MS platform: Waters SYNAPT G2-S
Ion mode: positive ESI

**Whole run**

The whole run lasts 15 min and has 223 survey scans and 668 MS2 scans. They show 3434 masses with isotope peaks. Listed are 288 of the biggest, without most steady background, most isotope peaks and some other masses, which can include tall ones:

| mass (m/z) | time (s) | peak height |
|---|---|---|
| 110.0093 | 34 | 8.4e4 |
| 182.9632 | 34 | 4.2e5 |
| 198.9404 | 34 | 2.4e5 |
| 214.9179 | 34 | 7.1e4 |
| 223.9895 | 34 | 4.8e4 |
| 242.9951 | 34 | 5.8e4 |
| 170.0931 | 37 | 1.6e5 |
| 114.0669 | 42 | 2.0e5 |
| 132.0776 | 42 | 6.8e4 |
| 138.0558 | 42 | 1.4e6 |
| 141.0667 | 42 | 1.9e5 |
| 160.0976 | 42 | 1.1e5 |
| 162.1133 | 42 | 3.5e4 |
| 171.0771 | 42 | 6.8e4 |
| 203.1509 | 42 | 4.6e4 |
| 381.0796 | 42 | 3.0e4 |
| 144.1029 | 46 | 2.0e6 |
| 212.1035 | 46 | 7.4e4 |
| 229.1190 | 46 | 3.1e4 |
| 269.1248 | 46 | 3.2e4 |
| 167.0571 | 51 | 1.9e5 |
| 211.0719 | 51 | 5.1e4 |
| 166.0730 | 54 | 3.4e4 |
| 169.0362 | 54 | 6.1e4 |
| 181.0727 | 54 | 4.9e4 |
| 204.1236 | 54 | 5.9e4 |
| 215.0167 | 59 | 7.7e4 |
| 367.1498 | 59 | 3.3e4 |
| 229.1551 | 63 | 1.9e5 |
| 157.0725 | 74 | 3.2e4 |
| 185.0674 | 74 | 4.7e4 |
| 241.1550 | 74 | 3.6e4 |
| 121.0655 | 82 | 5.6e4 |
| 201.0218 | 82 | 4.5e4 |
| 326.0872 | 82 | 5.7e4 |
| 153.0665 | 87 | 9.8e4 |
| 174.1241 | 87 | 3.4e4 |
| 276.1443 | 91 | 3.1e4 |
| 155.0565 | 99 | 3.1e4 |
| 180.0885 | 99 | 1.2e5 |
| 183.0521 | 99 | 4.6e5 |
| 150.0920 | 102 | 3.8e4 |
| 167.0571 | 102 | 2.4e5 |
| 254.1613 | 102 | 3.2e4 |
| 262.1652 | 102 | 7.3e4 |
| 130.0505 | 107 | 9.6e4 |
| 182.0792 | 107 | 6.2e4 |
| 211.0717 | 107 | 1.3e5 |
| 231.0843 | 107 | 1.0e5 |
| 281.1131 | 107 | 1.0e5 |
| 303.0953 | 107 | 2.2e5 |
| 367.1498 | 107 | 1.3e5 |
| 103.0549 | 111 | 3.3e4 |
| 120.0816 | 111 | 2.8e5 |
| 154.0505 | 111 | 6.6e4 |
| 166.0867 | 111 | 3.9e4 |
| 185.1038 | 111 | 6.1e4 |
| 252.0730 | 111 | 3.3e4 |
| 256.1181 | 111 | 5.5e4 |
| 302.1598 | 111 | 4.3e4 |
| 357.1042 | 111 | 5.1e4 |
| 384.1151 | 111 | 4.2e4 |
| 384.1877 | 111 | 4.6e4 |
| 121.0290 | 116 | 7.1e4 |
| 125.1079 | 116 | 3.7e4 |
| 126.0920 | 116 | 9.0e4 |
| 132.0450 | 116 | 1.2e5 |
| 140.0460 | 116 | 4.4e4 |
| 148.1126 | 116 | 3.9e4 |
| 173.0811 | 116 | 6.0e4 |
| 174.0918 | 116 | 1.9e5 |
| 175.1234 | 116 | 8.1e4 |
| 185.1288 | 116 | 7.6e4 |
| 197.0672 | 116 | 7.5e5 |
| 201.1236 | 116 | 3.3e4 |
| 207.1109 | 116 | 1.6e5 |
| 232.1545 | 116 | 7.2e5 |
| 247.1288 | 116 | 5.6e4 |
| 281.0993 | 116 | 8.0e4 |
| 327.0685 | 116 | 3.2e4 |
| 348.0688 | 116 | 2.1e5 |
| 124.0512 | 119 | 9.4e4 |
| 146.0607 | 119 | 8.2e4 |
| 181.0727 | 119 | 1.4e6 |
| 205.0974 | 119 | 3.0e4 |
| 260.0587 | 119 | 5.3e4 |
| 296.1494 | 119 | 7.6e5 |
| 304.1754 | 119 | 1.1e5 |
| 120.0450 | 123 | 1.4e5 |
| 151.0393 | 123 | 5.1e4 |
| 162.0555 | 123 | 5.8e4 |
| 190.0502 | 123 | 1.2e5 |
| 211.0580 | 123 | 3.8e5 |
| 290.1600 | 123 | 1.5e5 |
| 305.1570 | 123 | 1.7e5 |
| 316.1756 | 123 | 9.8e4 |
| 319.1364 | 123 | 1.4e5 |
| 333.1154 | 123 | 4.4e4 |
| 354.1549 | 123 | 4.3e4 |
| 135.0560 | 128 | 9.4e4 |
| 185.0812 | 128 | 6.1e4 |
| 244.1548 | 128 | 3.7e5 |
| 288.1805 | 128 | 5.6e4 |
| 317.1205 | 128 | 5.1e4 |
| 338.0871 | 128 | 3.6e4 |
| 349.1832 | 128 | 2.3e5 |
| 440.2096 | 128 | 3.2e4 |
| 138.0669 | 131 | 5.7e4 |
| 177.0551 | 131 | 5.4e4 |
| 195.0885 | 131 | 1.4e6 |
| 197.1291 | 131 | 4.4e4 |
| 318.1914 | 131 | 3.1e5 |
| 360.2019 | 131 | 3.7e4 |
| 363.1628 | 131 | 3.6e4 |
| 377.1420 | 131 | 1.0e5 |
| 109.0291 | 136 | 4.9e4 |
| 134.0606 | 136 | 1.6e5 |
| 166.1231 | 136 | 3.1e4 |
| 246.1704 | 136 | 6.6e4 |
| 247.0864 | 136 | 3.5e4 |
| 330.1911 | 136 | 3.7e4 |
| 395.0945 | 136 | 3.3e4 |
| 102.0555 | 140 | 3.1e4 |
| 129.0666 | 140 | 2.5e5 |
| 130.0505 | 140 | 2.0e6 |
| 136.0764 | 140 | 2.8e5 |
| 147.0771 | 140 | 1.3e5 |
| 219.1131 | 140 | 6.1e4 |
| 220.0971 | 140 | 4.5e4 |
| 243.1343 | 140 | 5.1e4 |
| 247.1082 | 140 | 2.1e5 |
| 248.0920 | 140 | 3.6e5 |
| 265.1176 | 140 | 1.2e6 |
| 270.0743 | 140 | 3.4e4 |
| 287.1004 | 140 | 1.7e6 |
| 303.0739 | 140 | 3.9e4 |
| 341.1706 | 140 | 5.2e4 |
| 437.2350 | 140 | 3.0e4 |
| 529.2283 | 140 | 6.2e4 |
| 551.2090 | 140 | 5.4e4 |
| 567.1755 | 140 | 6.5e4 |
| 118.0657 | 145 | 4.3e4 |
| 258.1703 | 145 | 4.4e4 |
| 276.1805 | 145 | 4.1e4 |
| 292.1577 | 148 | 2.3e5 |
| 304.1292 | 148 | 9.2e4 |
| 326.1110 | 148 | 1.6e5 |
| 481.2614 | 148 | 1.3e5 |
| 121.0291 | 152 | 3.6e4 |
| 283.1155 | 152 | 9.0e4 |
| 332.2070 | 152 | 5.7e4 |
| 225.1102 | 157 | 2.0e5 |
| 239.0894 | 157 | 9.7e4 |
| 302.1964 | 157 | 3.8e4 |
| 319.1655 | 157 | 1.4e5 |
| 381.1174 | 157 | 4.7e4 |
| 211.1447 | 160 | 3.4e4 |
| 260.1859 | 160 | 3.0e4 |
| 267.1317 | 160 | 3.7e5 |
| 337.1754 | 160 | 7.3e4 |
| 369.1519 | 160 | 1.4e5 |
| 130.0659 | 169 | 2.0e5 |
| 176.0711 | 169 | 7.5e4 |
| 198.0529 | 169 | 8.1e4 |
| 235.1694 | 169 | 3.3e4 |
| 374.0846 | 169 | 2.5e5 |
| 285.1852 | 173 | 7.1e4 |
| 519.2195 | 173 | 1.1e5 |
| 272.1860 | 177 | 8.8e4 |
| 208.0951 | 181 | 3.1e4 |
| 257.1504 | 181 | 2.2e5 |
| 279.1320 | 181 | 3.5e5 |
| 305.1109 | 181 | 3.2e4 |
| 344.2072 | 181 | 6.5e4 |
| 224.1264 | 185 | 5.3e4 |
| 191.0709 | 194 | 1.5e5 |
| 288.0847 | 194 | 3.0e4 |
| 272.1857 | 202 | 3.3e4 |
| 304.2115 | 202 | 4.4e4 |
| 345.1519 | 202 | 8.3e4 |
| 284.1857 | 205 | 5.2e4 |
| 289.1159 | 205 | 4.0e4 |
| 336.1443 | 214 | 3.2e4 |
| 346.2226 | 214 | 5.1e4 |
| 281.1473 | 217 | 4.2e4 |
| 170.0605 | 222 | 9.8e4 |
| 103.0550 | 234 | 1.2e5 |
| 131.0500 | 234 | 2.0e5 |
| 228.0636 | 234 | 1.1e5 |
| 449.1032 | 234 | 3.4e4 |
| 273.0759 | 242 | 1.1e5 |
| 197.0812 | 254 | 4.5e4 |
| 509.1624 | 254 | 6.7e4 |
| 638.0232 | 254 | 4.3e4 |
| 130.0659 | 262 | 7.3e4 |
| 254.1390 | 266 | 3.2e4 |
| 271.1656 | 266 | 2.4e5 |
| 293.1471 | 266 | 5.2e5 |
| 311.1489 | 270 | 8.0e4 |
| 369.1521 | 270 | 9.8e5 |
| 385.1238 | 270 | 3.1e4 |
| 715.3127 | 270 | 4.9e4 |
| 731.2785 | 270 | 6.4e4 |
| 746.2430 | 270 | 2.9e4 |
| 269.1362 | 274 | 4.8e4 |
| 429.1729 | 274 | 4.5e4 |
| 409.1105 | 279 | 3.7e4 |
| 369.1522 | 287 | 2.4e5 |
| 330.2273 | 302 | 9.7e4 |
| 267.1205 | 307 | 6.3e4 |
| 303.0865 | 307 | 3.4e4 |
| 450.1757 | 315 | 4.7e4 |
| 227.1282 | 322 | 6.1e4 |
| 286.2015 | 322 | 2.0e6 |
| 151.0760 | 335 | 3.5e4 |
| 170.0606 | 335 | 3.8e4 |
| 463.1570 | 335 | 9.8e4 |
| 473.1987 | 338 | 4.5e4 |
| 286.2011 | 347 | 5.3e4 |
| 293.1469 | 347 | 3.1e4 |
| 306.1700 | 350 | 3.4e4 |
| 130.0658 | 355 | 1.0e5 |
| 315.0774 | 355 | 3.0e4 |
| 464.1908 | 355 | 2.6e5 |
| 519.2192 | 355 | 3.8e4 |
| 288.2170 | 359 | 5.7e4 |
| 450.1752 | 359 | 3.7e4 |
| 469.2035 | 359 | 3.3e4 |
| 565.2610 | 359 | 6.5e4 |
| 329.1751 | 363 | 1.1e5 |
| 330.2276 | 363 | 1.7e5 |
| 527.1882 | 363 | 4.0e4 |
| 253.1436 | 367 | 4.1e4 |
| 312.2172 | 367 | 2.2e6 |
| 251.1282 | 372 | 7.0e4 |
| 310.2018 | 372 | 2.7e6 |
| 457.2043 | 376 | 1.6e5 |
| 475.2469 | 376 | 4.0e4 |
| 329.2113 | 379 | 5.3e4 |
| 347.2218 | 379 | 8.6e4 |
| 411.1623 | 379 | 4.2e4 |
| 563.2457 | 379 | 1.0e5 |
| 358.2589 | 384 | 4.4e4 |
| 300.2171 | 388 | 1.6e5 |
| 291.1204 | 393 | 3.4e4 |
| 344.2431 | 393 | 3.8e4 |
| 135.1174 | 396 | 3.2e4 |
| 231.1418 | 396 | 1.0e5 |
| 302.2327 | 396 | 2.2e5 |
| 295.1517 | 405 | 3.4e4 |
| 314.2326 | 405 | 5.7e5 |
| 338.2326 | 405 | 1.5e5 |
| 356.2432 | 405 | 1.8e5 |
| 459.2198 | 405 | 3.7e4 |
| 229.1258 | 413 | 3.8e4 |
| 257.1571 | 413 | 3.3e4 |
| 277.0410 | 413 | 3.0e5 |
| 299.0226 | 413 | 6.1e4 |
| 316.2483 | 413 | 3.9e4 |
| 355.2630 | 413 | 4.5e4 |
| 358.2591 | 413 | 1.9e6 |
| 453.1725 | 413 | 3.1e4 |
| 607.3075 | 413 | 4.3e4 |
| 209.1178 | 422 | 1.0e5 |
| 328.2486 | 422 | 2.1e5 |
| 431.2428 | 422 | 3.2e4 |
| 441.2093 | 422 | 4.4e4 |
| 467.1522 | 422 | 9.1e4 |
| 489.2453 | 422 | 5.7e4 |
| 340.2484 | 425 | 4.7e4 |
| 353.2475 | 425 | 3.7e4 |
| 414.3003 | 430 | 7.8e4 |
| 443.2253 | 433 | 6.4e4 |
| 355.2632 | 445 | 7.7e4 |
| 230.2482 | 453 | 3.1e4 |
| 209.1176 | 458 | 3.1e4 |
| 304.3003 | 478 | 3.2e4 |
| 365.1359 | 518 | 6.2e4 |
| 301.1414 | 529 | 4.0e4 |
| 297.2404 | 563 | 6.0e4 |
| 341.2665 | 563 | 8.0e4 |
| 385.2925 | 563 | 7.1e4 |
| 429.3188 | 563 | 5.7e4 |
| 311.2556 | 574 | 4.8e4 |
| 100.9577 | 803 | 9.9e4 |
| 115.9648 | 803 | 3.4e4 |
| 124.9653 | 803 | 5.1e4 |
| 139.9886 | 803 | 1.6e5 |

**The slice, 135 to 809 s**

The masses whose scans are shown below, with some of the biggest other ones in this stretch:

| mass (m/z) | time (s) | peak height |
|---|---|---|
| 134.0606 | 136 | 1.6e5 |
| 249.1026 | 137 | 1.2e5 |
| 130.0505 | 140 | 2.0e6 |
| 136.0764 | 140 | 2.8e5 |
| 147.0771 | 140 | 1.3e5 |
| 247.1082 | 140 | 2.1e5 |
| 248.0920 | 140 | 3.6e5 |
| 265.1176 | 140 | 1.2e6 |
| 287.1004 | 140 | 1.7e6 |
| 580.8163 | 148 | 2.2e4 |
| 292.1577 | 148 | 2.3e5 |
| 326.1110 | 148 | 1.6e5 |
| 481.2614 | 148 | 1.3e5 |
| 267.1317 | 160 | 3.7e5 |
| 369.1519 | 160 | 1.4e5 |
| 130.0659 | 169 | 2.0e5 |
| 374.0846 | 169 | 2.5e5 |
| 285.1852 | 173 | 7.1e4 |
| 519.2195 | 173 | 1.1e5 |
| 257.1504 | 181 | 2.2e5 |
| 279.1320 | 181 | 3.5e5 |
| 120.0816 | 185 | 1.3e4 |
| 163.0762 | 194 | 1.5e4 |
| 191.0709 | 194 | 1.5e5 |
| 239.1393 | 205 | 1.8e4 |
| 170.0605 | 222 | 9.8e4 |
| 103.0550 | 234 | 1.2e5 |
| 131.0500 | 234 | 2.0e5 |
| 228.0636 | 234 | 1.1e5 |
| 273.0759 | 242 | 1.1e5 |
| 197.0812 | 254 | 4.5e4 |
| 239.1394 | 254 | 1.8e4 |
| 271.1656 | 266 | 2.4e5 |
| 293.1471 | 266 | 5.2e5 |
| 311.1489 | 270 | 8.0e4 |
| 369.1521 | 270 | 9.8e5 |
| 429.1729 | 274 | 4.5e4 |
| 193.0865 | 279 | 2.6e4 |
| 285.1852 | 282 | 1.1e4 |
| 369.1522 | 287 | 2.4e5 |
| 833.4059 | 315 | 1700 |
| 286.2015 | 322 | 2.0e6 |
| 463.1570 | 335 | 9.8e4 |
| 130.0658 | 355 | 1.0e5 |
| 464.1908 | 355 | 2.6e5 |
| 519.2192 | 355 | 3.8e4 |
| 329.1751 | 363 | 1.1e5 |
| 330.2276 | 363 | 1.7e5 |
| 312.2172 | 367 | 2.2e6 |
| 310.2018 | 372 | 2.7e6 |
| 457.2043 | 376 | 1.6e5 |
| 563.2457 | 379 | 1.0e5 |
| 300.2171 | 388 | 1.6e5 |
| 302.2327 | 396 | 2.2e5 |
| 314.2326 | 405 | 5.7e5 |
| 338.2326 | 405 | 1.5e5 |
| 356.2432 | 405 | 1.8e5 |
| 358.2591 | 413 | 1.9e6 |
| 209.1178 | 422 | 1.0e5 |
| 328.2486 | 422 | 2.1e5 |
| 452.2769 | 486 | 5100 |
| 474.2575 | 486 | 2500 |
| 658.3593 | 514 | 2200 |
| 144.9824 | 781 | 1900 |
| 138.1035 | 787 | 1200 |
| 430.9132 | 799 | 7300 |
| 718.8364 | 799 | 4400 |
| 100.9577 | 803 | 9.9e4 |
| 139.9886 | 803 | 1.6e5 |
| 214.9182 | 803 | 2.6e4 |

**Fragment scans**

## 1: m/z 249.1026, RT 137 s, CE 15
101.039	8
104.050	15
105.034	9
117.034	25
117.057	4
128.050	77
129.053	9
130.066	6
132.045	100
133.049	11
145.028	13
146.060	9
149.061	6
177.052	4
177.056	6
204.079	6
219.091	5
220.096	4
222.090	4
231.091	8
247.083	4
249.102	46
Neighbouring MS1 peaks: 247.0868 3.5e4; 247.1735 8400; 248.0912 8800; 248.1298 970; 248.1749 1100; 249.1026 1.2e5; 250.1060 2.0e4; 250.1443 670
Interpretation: C16H13N2O+; most likely C16H12N2O as [M+H]+. No structure assigned.
Annotated peaks: 101.039 C8H5+; 104.050 C7H6N+; 105.034 C7H5O+; 117.034 C8H5O+; 128.050 C9H6N+; 130.066 C9H8N+; 132.045 C8H6NO+; 146.060 C9H8NO+; 219.091 C15H11N2+ (CH2O lost); 231.091 C16H11N2+ (H2O lost); 249.102 C16H13N2O+ precursor
Candidates for C16H12N2O [M+H]+, with the chance of each: 26% 2-(1H-indol-3-yl)-1,2-dihydroindol-3-one, O=C1c2ccccc2NC1c1c[nH]c2ccccc12; 74% other

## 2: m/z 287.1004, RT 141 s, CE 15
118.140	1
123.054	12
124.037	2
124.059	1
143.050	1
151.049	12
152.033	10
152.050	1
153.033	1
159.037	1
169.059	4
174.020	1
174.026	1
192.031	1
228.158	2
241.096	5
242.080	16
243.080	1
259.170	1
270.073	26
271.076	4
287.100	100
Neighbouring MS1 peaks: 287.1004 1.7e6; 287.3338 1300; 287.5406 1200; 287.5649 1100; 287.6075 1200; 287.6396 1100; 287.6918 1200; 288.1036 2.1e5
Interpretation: Best structure, with high confidence: Phenylacetylglutamine, NC(=O)CCC(NC(=O)Cc1ccccc1)C(=O)O (C13H16N2O4, [M+Na]+). Likely class: Carboxylic acids and derivatives.
Annotated peaks: 123.054 C4H8N2NaO+; 124.037 C4H7NNaO2+; 143.050 C10H7O+; 151.049 C5H8N2NaO2+; 169.059 C5H10N2NaO3+; 192.031 C9H6NO4+ (C4H10NNa lost); 241.096 C12H14N2NaO2+ (CH2O2 lost); 242.080 C12H13NNaO3+ (CH3NO lost); 270.073 C13H13NNaO4+ (NH3 lost); 287.100 C13H16N2NaO4+ precursor
Candidates for C13H16N2O4 [M+Na]+, with the chance of each: 92% Phenylacetylglutamine, NC(=O)CCC(NC(=O)Cc1ccccc1)C(=O)O; 8% other

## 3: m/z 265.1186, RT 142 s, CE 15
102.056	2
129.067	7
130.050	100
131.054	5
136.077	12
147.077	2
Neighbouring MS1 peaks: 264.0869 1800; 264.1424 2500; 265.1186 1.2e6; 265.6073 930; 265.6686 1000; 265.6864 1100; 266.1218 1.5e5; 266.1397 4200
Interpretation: Appears at about the same time as scan 2, and the two masses fit one molecule, C13H16N2O4, as [M+Na]+ there and [M+H]+ here. Best structure, with high confidence: Phenylacetylglutamine, NC(=O)CCC(NC(=O)Cc1ccccc1)C(=O)O (C13H16N2O4, [M+H]+). Likely class: Carboxylic acids and derivatives.
Annotated peaks: 129.067 C5H9N2O2+; 130.050 C5H8NO3+; 136.077 C8H10NO+
Candidates for C13H16N2O4 [M+H]+, with the chance of each: 94% Phenylacetylglutamine, NC(=O)CCC(NC(=O)Cc1ccccc1)C(=O)O; 6% other

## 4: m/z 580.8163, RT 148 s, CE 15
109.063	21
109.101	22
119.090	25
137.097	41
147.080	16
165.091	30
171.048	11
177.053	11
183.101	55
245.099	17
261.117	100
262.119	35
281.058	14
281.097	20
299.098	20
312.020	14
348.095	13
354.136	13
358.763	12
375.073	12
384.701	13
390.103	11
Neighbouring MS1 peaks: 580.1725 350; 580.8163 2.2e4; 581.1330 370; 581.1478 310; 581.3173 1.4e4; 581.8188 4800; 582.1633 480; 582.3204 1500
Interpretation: Fragments with one fitting formula: 137.097 C9H13O+, 109.101 C8H13+.

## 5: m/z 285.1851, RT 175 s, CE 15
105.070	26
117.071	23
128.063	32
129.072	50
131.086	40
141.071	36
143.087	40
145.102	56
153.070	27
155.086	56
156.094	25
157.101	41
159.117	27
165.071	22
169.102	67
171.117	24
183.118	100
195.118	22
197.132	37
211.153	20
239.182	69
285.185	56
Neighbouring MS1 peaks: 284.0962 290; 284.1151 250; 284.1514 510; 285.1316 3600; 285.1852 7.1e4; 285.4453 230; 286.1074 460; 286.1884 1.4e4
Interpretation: Composition C19H25O2+; not identified further.
Annotated peaks: 105.070 C8H9+; 117.071 C9H9+; 131.086 C10H11+; 141.071 C11H9+; 143.087 C11H11+; 145.102 C11H13+; 153.070 C12H9+; 155.086 C12H11+; 157.101 C12H13+; 159.117 C12H15+; 169.102 C13H13+; 171.117 C13H15+; 183.118 C14H15+; 195.118 C15H15+ (C4H10O2 lost); 197.132 C15H17+ (C4H8O2 lost); 285.185 C19H25O2+ precursor

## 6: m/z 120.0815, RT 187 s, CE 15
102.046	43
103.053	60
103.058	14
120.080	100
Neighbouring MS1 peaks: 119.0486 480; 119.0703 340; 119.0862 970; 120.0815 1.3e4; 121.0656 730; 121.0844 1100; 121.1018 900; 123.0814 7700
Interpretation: Tentative composition C8H10N+.
Annotated peaks: 103.053 C8H7+ (NH3 lost); 120.080 C8H10N+ precursor

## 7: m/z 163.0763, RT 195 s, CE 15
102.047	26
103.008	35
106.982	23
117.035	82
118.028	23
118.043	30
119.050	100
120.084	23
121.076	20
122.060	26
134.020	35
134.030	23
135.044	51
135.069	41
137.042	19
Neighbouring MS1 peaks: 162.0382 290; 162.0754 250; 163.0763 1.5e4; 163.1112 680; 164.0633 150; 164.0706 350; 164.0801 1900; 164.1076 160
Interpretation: Composition C10H11O2+; not identified further. May be an in-source fragment.
Annotated peaks: 117.035 C8H5O+ (C2H6O lost); 119.050 C8H7O+ (C2H4O lost); 135.044 C8H7O2+ (C2H4 lost)

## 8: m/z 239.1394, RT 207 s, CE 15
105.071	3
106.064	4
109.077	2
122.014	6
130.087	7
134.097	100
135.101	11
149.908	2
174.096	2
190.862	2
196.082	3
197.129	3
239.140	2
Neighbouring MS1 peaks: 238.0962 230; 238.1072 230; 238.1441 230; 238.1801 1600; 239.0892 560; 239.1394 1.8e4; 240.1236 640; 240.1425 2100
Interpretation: C12H19N2O3+; most likely C12H18N2O3 as [M+H]+. No structure assigned. Likely class: Carboxylic acids and derivatives.
Annotated peaks: 106.064 C7H8N+; 130.087 C6H12NO2+; 134.097 C9H12N+; 239.140 C12H19N2O3+ precursor
Candidates for C12H18N2O3 [M+H]+, with the chance of each: 21% CC(=O)NC(CCCCn1cccc1)C(=O)O (in silico); 79% other

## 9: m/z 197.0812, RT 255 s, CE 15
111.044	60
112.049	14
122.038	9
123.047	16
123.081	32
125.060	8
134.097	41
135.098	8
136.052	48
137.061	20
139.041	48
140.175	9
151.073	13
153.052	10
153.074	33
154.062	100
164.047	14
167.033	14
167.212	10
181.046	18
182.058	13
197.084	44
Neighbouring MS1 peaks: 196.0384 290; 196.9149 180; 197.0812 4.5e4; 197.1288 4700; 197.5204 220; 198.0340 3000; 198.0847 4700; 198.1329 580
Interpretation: Composition C10H13O4+; not identified further.
Annotated peaks: 111.044 C6H7O2+ (C4H6O2 lost); 123.081 C8H11O+ (C2H2O3 lost); 125.060 C7H9O2+ (C3H4O2 lost); 137.061 C8H9O2+ (C2H4O2 lost); 167.033 C8H7O4+ (C2H6 lost)
Candidates for C10H12O4 [M+H]+, with the chance of each: 14% p-Benzoquinone, 2,5-dimethoxy-3,6-dimethyl-, COC1=C(C)C(=O)C(OC)=C(C)C1=O; 12% 4,5-dimethoxy-3,6-dimethylcyclohexa-3,5-diene-1,2-dione, COC1=C(C)C(=O)C(=O)C(C)=C1OC; 5% Aurantiogliocladin, COC1=C(OC)C(=O)C(C)=C(C)C1=O; 5% 2,6-dimethoxy-3,5-dimethylcyclohexa-2,5-diene-1,4-dione, COC1=C(C)C(=O)C(C)=C(OC)C1=O; 64% other

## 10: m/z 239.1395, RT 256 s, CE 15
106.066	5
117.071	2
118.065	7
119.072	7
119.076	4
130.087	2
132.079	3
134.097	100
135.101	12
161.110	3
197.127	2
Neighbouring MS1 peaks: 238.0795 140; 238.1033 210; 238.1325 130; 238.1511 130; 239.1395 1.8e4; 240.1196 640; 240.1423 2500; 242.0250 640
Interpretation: C12H19N2O3+; most likely C12H18N2O3 as [M+H]+. No structure assigned. Likely class: Carboxylic acids and derivatives.
Annotated peaks: 106.066 C7H8N+; 118.065 C8H8N+; 134.097 C9H12N+
Candidates for C12H18N2O3 [M+H]+, with the chance of each: 21% CC(=O)NC(CCCCn1cccc1)C(=O)O (in silico); 79% other

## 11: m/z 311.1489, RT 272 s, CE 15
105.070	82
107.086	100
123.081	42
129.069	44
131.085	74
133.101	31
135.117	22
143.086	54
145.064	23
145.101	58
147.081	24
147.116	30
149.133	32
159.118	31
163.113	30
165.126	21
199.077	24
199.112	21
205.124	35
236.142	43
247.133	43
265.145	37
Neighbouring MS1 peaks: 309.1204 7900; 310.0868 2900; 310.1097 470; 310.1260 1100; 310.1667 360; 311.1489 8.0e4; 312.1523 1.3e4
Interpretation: C16H23O6+; most likely C16H22O6 as [M+H]+. No structure assigned.
Annotated peaks: 105.070 C8H9+; 107.086 C8H11+; 123.081 C8H11O+; 129.069 C10H9+; 131.085 C10H11+; 133.101 C10H13+; 135.117 C10H15+; 143.086 C11H11+; 145.064 C10H9O+; 145.101 C11H13+; 147.081 C10H11O+; 147.116 C11H15+; 149.133 C11H17+; 159.118 C12H15+; 163.113 C11H15O+; 199.077 C13H11O2+; 199.112 C14H15O+; 205.124 C13H17O2+; 247.133 C15H19O3+ (CH2O2 + H2O lost); 265.145 C15H21O4+ (CH2O2 lost)

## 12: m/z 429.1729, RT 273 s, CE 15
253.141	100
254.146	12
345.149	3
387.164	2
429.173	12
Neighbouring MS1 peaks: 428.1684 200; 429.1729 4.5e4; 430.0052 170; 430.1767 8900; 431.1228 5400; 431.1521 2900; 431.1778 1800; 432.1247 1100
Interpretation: Composition C18H30NaO10+; not identified further.
Annotated peaks: 253.141 C12H22NaO4+; 429.173 C18H30NaO10+ precursor

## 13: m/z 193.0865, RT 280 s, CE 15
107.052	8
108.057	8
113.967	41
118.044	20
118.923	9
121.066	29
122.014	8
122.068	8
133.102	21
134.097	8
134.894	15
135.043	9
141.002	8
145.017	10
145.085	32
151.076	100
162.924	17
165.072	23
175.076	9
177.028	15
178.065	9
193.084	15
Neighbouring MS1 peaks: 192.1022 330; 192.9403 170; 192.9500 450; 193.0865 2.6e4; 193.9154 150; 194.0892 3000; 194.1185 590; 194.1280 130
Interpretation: Tentative composition C11H13O3+.

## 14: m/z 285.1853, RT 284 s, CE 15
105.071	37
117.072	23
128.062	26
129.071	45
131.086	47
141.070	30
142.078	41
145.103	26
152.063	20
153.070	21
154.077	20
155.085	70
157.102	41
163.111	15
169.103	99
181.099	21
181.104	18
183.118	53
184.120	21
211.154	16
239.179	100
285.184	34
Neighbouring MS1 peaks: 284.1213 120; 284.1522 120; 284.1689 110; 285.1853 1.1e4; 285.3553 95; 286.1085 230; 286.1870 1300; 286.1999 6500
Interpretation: Composition C19H25O2+; not identified further.
Annotated peaks: 105.071 C8H9+; 129.071 C10H9+; 131.086 C10H11+; 141.070 C11H9+; 153.070 C12H9+; 155.085 C12H11+; 157.102 C12H13+; 163.111 C11H15O+; 169.103 C13H13+; 183.118 C14H15+; 239.179 C18H23+ (CH2O2 lost); 285.184 C19H25O2+ precursor

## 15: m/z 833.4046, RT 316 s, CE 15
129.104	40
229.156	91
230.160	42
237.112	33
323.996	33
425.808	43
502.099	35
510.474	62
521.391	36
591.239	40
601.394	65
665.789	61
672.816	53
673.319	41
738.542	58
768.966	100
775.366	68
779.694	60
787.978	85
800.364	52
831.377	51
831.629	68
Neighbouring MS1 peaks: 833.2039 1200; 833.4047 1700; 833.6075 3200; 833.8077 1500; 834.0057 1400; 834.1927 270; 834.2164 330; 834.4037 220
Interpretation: Fragments with one fitting formula: 129.104 C6H13N2O+. The spectrum may be mixed.

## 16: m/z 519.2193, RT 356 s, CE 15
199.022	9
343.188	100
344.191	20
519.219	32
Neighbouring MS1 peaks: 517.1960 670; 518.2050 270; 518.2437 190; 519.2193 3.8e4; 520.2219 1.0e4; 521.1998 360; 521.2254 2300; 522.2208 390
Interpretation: C25H36NaO10+; most likely C25H36O10 as [M+Na]+. No structure assigned.
Annotated peaks: 199.022 C6H8NaO6+; 343.188 C19H28NaO4+; 519.219 C25H36NaO10+ precursor

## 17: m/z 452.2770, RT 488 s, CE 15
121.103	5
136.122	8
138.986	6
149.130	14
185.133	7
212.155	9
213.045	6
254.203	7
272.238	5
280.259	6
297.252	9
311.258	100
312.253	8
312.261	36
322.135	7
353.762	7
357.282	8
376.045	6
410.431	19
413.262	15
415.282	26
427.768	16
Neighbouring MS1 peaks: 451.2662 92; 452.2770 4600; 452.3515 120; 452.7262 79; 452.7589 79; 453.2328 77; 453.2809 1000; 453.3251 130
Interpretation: LPE 16:1, C21H42NO7P, [M+H]+; lysophosphatidylethanolamine by its class-specific fragments.
Annotated peaks: 185.133 C14H17+; 272.238 C19H30N+; 311.258 C19H35O3+; 312.253 C18H34NO3+

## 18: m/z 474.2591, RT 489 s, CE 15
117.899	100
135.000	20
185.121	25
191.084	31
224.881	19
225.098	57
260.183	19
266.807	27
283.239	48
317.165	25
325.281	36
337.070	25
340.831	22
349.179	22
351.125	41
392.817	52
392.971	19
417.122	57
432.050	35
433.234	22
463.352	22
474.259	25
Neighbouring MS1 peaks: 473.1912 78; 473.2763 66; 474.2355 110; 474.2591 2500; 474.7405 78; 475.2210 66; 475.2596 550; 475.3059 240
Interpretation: Comes out with scan 17, and the two masses fit one molecule, C21H42NO7P, as [M+H]+ there and [M+Na]+ here. The ion is then C21H42NNaO7P+.

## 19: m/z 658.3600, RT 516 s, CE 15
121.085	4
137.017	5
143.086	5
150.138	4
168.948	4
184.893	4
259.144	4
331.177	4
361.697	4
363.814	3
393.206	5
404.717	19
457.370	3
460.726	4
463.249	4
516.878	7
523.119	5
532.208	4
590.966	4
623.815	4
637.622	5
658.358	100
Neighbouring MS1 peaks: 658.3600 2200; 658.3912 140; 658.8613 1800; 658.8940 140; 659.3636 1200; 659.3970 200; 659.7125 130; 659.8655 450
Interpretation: Fragments with one fitting formula: 143.086 C11H11+, 121.085 C5H13O3+. The spectrum may be mixed.

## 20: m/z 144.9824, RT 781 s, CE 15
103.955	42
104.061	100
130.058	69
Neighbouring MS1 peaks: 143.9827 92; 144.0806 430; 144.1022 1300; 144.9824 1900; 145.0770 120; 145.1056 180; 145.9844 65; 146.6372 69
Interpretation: Tentative composition C5H2N2NaS+. A better scan would help confirm this. Much of the strong signal is not assigned to this ion.

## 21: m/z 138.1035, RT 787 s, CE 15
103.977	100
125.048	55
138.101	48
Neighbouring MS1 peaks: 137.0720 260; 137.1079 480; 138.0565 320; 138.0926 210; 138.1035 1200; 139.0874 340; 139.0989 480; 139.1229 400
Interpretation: Composition C7H12N3+; not identified further. A better scan would help confirm this. Much of the strong signal is not assigned to this ion. The spectrum may be mixed.

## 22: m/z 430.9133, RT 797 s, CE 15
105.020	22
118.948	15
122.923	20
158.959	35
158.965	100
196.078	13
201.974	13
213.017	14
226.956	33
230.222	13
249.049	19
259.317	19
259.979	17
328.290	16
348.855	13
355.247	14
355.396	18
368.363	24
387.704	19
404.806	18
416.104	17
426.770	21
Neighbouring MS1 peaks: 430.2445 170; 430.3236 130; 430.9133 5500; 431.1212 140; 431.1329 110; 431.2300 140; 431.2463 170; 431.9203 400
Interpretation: Likely salt cluster ion. A better scan would help confirm this.

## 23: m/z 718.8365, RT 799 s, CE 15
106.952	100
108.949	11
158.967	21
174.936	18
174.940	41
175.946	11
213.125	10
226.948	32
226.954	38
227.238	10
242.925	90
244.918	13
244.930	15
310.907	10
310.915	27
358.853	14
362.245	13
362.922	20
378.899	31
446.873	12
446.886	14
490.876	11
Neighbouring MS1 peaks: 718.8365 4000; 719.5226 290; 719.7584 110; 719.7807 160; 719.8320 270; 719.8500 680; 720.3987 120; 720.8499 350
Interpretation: Reads as salt cluster ion (C10H10O20Na10K+). A better scan would help confirm this.

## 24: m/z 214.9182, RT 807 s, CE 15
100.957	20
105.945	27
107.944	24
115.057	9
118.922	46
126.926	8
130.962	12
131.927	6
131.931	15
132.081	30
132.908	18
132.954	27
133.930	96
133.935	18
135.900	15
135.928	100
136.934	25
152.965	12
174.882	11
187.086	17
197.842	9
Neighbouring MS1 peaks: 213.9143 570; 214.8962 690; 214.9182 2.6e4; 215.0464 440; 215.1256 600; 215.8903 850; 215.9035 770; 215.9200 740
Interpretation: Likely inorganic or metal-containing ion. A better scan would help confirm this.

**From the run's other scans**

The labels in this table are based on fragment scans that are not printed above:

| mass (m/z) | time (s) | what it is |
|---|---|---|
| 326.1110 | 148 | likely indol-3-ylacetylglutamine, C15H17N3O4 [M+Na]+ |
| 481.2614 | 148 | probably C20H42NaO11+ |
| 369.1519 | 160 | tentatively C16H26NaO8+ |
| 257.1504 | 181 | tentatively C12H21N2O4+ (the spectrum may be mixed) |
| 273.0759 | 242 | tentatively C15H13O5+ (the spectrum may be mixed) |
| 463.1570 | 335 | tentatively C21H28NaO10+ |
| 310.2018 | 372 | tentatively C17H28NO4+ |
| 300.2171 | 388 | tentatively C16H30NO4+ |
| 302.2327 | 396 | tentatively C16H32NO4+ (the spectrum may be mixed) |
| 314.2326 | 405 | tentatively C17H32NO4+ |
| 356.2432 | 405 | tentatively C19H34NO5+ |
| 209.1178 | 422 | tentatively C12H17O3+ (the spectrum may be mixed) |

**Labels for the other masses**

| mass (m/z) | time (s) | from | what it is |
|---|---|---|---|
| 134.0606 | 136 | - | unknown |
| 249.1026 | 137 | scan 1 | probably C16H12N2O [M+H]+ |
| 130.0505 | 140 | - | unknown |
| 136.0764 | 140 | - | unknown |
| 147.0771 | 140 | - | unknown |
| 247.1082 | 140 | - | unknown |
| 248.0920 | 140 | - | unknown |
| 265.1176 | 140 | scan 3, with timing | probably [M+H]+ of the molecule that gives 287.1004 (Phenylacetylglutamine) |
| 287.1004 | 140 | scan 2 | Phenylacetylglutamine, C13H16N2O4 [M+Na]+ |
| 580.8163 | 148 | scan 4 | unknown |
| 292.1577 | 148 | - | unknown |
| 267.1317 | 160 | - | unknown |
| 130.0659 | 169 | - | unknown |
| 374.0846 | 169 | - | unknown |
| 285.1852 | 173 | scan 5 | C19H25O2+ |
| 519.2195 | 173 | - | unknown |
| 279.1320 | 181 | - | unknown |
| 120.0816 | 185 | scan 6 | tentatively C8H10N+ |
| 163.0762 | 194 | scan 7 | probably C10H11O2+ |
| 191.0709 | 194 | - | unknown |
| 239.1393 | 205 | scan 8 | probably C12H18N2O3 [M+H]+ |
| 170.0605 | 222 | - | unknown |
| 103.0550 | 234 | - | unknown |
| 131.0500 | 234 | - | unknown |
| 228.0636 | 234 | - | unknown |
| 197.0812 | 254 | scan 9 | C10H13O4+ |
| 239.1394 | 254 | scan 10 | probably C12H18N2O3 [M+H]+ |
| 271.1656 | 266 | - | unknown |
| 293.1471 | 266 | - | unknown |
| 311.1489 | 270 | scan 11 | probably C16H22O6 [M+H]+ |
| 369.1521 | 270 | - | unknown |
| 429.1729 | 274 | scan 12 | C18H30NaO10+ |
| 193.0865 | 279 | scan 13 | tentatively C11H13O3+ |
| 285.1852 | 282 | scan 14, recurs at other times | C19H25O2+ (perhaps background, or a peak's tail) |
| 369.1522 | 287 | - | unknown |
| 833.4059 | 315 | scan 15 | unknown |
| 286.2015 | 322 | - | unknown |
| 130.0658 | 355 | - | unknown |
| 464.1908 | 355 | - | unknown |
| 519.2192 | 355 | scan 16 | probably C25H36O10 [M+Na]+ |
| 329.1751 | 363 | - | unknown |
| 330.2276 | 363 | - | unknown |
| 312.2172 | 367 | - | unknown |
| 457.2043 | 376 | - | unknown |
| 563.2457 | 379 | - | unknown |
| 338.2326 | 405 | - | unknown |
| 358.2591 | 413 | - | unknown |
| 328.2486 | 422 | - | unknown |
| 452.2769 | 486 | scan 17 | LPE 16:1, C21H42NO7P [M+H]+ |
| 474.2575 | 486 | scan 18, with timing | probably [M+Na]+ of the molecule that gives 452.2769 (LPE 16:1) |
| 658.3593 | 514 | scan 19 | unknown |
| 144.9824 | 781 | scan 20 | tentatively C5H2N2NaS+ (the spectrum may be mixed) |
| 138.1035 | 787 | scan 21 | probably C7H12N3+ (the spectrum may be mixed) |
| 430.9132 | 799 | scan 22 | probably a salt cluster ion |
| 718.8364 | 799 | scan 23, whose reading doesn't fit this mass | unknown |
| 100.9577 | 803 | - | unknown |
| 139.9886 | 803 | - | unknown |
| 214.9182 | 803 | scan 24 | probably an inorganic or metal-containing ion |

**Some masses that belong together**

- At 140 s, 2 masses probably come from one molecule, Phenylacetylglutamine (C13H16N2O4): 287.1004 [M+Na]+ and 265.1176 [M+H]+.
- At 486 s, 2 masses probably come from one molecule, LPE 16:1 (C21H42NO7P): 452.2769 [M+H]+ and 474.2575 [M+Na]+.